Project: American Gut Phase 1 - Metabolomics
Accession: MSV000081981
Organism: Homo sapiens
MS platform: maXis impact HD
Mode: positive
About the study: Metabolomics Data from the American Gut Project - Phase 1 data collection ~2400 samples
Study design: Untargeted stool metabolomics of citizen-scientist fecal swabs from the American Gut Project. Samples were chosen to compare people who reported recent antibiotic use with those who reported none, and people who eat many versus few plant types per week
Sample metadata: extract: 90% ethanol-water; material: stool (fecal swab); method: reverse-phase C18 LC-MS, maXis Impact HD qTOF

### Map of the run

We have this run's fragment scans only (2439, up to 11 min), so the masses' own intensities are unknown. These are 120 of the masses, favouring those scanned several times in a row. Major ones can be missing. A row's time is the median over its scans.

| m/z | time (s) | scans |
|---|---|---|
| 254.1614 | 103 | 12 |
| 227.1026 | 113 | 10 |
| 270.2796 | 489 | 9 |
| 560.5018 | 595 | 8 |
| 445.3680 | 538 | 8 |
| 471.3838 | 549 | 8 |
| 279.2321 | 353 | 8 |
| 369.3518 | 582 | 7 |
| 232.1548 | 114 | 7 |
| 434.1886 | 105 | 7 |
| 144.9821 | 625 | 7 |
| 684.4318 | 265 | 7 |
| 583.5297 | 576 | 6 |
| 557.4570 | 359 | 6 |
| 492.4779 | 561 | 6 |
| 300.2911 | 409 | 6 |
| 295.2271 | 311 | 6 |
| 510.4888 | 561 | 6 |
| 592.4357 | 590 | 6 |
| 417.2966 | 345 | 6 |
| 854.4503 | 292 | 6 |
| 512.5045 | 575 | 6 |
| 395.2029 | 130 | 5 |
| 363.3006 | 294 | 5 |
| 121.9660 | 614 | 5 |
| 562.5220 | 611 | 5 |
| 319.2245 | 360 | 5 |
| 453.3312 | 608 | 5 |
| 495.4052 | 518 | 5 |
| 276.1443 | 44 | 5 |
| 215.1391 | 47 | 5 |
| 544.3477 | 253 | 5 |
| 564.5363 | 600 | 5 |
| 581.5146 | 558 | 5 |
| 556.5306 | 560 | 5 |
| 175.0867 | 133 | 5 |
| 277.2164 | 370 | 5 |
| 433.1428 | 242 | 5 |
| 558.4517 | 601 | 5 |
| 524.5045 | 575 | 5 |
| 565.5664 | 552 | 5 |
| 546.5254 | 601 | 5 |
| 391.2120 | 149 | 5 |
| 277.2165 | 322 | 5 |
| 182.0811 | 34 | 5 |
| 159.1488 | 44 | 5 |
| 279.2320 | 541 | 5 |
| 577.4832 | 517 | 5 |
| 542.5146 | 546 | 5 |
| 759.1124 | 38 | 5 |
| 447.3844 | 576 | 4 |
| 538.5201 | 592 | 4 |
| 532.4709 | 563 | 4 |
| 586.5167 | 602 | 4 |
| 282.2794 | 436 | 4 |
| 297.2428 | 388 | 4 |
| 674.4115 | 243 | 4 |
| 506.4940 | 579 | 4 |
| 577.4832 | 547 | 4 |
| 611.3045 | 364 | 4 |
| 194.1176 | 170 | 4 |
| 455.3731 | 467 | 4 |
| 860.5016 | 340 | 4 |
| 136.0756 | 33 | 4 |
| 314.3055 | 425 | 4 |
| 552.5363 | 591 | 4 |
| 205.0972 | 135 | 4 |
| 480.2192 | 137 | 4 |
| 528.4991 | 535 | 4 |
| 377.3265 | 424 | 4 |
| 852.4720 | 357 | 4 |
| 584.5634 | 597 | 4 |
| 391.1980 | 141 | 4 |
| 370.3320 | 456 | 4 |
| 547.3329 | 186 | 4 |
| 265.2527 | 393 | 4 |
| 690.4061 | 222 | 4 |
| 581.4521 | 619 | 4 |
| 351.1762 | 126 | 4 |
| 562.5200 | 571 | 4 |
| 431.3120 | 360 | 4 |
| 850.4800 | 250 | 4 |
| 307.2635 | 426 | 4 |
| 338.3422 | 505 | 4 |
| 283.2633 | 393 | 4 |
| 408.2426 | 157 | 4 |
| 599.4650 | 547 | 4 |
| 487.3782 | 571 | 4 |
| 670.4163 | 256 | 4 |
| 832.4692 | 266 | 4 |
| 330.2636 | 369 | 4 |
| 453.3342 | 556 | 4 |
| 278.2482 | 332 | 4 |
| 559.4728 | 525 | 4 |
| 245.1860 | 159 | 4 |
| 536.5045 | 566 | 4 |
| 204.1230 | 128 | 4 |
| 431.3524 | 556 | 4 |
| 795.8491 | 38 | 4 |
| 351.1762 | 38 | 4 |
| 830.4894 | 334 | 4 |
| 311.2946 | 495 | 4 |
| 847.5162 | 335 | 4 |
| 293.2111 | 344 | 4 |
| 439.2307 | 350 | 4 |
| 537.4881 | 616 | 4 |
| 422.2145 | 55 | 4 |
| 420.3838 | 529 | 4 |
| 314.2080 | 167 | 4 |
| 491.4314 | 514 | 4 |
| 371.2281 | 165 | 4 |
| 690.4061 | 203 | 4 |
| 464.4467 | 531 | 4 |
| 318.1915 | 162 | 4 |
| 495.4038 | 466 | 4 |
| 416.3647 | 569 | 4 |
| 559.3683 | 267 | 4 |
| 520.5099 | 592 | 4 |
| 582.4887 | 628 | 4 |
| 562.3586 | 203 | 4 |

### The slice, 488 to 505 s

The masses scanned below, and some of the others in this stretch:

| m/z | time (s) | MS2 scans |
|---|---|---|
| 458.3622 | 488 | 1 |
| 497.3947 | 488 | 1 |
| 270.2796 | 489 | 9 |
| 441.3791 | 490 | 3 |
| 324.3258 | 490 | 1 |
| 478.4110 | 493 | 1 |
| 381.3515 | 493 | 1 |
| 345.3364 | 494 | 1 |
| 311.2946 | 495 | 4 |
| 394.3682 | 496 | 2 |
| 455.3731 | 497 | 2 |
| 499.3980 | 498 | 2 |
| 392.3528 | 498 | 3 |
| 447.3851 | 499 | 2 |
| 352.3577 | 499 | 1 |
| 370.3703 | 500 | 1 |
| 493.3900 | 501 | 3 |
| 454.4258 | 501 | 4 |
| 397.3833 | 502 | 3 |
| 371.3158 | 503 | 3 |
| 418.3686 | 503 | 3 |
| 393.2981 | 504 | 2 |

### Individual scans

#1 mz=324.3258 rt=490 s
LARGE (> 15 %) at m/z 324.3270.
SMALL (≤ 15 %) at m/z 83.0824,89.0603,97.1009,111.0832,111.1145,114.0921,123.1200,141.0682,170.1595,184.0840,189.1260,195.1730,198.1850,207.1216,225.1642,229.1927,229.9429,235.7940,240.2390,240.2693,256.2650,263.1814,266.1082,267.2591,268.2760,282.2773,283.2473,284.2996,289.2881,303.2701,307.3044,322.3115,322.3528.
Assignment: Best ion formula, uncertain: C21H42NO+. A better scan would help confirm this.

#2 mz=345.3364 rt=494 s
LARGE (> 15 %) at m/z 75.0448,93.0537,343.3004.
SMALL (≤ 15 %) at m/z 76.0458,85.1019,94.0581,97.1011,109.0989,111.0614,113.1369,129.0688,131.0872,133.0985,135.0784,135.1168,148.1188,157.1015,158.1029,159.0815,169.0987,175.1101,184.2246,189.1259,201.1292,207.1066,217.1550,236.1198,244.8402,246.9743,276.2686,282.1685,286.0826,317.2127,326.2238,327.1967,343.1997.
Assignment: Tentatively the lipid MG O-18:0 (C21H44O3, [M+H]+).
Peak formulas, by exact mass: 75.0448: C3H7O2+; 85.1019: C6H13+; 93.0537: C3H9O3+; 97.1011: C7H13+; 135.1168: C10H15+

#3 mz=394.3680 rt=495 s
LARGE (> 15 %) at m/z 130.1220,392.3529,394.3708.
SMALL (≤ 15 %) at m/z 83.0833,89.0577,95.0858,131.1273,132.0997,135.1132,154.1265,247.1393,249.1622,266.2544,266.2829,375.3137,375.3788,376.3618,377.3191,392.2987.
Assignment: Ion C25H48NO2+, likely [M+H]+ of C25H47NO2; structure open.
Peak formulas, by exact mass: 130.1220: C7H16NO+; 394.3708: C25H48NO2+ (precursor)

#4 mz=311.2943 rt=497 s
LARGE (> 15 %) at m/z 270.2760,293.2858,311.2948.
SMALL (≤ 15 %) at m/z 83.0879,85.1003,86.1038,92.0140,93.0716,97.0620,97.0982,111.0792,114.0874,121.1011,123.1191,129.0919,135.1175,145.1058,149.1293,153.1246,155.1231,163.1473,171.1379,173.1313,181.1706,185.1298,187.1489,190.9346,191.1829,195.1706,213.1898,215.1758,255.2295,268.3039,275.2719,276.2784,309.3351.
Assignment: The ion is C20H39O2+.

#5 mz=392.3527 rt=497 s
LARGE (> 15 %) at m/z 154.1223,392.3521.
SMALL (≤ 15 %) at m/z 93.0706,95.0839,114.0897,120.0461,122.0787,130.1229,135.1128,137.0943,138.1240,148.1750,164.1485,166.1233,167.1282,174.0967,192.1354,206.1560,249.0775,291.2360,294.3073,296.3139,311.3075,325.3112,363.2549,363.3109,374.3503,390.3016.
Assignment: Best ion formula, uncertain: C25H46NO2+.
Peak formulas, by exact mass: 93.0706: C7H9+; 130.1229: C7H16NO+; 154.1223: C9H16NO+; 166.1233: C10H16NO+; 392.3521: C25H46NO2+ (precursor)

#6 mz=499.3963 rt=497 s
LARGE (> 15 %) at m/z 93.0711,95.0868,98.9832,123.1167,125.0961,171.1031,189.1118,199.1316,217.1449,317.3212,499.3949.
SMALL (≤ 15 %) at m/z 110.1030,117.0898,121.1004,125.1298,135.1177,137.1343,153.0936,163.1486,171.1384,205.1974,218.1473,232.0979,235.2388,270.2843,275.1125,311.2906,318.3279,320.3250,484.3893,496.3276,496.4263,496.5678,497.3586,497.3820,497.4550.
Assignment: By mass alone: 125.0961 C8H13O+, 123.1167 C9H15+, 121.1004 C9H13+. Formula: undetermined. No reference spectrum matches.

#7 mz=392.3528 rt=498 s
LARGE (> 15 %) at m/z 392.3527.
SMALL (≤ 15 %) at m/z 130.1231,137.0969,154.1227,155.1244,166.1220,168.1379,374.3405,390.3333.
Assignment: The ion is C25H46NO2+.
Peak formulas, by exact mass: 130.1231: C7H16NO+; 154.1227: C9H16NO+; 166.1220: C10H16NO+; 168.1379: C10H18NO+; 374.3405: C25H44NO+ loss of H2O; 392.3527: C25H46NO2+ (precursor)

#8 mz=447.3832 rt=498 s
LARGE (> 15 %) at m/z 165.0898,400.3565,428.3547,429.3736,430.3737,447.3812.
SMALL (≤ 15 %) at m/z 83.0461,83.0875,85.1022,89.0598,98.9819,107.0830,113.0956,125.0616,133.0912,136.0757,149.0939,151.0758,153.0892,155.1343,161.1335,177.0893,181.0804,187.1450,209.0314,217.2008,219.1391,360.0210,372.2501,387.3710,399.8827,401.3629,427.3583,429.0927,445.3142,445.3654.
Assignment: Ion C29H51O3+, likely [M+H]+ of C29H50O3; structure open.

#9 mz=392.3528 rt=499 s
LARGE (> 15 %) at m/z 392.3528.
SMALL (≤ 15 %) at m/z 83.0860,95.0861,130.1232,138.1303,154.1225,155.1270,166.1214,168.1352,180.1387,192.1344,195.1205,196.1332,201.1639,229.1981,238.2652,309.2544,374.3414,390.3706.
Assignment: The ion is C25H46NO2+.
Peak formulas, by exact mass: 83.0860: C6H11+; 95.0861: C7H11+; 130.1232: C7H16NO+; 154.1225: C9H16NO+; 166.1214: C10H16NO+; 180.1387: C11H18NO+; 196.1332: C11H18NO2+ loss of C14H28; 201.1639: C15H21+; 374.3414: C25H44NO+ loss of H2O; 392.3528: C25H46NO2+ (precursor)

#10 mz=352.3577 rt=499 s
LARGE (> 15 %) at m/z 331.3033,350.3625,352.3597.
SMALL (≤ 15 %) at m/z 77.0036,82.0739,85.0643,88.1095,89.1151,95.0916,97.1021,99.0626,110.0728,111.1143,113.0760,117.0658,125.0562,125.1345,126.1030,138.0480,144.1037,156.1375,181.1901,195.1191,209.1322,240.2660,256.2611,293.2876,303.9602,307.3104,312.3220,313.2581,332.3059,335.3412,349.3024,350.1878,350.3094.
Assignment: By mass alone: 117.0658 C4H9N2O2+, 85.0643 C5H9O+. Formula: undetermined. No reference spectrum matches.

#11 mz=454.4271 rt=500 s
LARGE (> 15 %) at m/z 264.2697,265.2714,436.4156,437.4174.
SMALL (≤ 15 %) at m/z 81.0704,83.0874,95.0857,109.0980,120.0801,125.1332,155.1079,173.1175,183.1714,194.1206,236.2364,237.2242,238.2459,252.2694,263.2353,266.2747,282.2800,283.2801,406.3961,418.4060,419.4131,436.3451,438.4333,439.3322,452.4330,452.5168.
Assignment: [M+H]+ of Cer 28:1;O2, C28H55NO3 (rule-based lipid annotation).
Peak formulas, by exact mass: 120.0801: C8H10N+; 173.1175: C9H17O3+; 236.2364: C16H30N+; 436.4156: C28H54NO2+ loss of H2O

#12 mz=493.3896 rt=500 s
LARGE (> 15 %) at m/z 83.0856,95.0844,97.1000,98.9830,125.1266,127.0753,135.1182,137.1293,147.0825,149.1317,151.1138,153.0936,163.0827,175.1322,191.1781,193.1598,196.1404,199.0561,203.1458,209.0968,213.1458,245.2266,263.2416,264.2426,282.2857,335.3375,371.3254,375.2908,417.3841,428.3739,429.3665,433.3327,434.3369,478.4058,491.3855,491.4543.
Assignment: Best ion formula, uncertain: C30H53O5+.

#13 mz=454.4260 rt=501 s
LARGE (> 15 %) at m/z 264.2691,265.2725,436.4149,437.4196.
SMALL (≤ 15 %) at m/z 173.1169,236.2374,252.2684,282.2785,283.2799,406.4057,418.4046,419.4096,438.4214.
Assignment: [M+H]+ of Cer 28:1;O2, C28H55NO3 (rule-based lipid annotation). Sum composition; the individual chains are not resolved.
Peak formulas, by exact mass: 236.2374: C16H30N+; 252.2684: C17H34N+; 282.2785: C18H36NO+ loss of C10H20O2; 418.4046: C28H52NO+ loss of 2 H2O; 436.4149: C28H54NO2+ loss of H2O

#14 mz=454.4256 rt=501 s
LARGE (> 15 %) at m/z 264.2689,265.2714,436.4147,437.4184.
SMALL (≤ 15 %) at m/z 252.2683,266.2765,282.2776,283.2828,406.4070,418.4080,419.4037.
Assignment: Lipid: Cer 28:1;O2 (C28H55NO3, [M+H]+).
Peak formulas, by exact mass: 252.2683: C17H34N+; 264.2689: C18H34N+ loss of C10H22O3; 282.2776: C18H36NO+ loss of C10H20O2; 436.4147: C28H54NO2+ loss of H2O

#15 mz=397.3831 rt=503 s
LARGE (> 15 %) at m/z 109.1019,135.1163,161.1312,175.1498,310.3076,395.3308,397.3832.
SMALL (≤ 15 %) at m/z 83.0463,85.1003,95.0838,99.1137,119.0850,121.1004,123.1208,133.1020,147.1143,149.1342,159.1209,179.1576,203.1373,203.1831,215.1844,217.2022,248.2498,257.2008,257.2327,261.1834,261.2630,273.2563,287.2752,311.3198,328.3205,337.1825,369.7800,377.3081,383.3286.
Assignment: The ion is C29H49+.

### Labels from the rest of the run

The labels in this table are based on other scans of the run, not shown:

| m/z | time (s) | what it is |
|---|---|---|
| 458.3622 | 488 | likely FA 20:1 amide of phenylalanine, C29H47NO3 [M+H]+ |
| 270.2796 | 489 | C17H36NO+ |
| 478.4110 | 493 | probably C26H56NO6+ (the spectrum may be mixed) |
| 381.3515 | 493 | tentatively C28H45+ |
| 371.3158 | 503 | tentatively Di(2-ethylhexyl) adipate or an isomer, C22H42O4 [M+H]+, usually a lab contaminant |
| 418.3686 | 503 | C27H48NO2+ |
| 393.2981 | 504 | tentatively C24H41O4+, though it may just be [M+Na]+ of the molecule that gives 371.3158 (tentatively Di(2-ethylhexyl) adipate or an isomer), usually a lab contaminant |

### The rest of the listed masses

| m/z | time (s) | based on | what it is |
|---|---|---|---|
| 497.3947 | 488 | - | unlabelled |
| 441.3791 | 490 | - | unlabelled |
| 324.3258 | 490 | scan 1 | tentatively C21H42NO+ |
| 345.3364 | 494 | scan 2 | tentatively MG O-18:0, C21H44O3 [M+H]+ |
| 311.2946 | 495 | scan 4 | probably C20H39O2+ |
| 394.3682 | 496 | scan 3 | probably C25H47NO2 [M+H]+ |
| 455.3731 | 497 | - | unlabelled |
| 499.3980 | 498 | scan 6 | unlabelled |
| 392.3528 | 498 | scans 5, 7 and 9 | tentatively C25H46NO2+ |
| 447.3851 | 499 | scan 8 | probably C29H50O3 [M+H]+ |
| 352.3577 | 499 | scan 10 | unlabelled |
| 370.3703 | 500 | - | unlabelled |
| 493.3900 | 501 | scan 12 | tentatively C30H53O5+ |
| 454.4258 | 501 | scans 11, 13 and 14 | Cer 28:1;O2, C28H55NO3 [M+H]+ |
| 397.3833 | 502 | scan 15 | probably C29H49+ |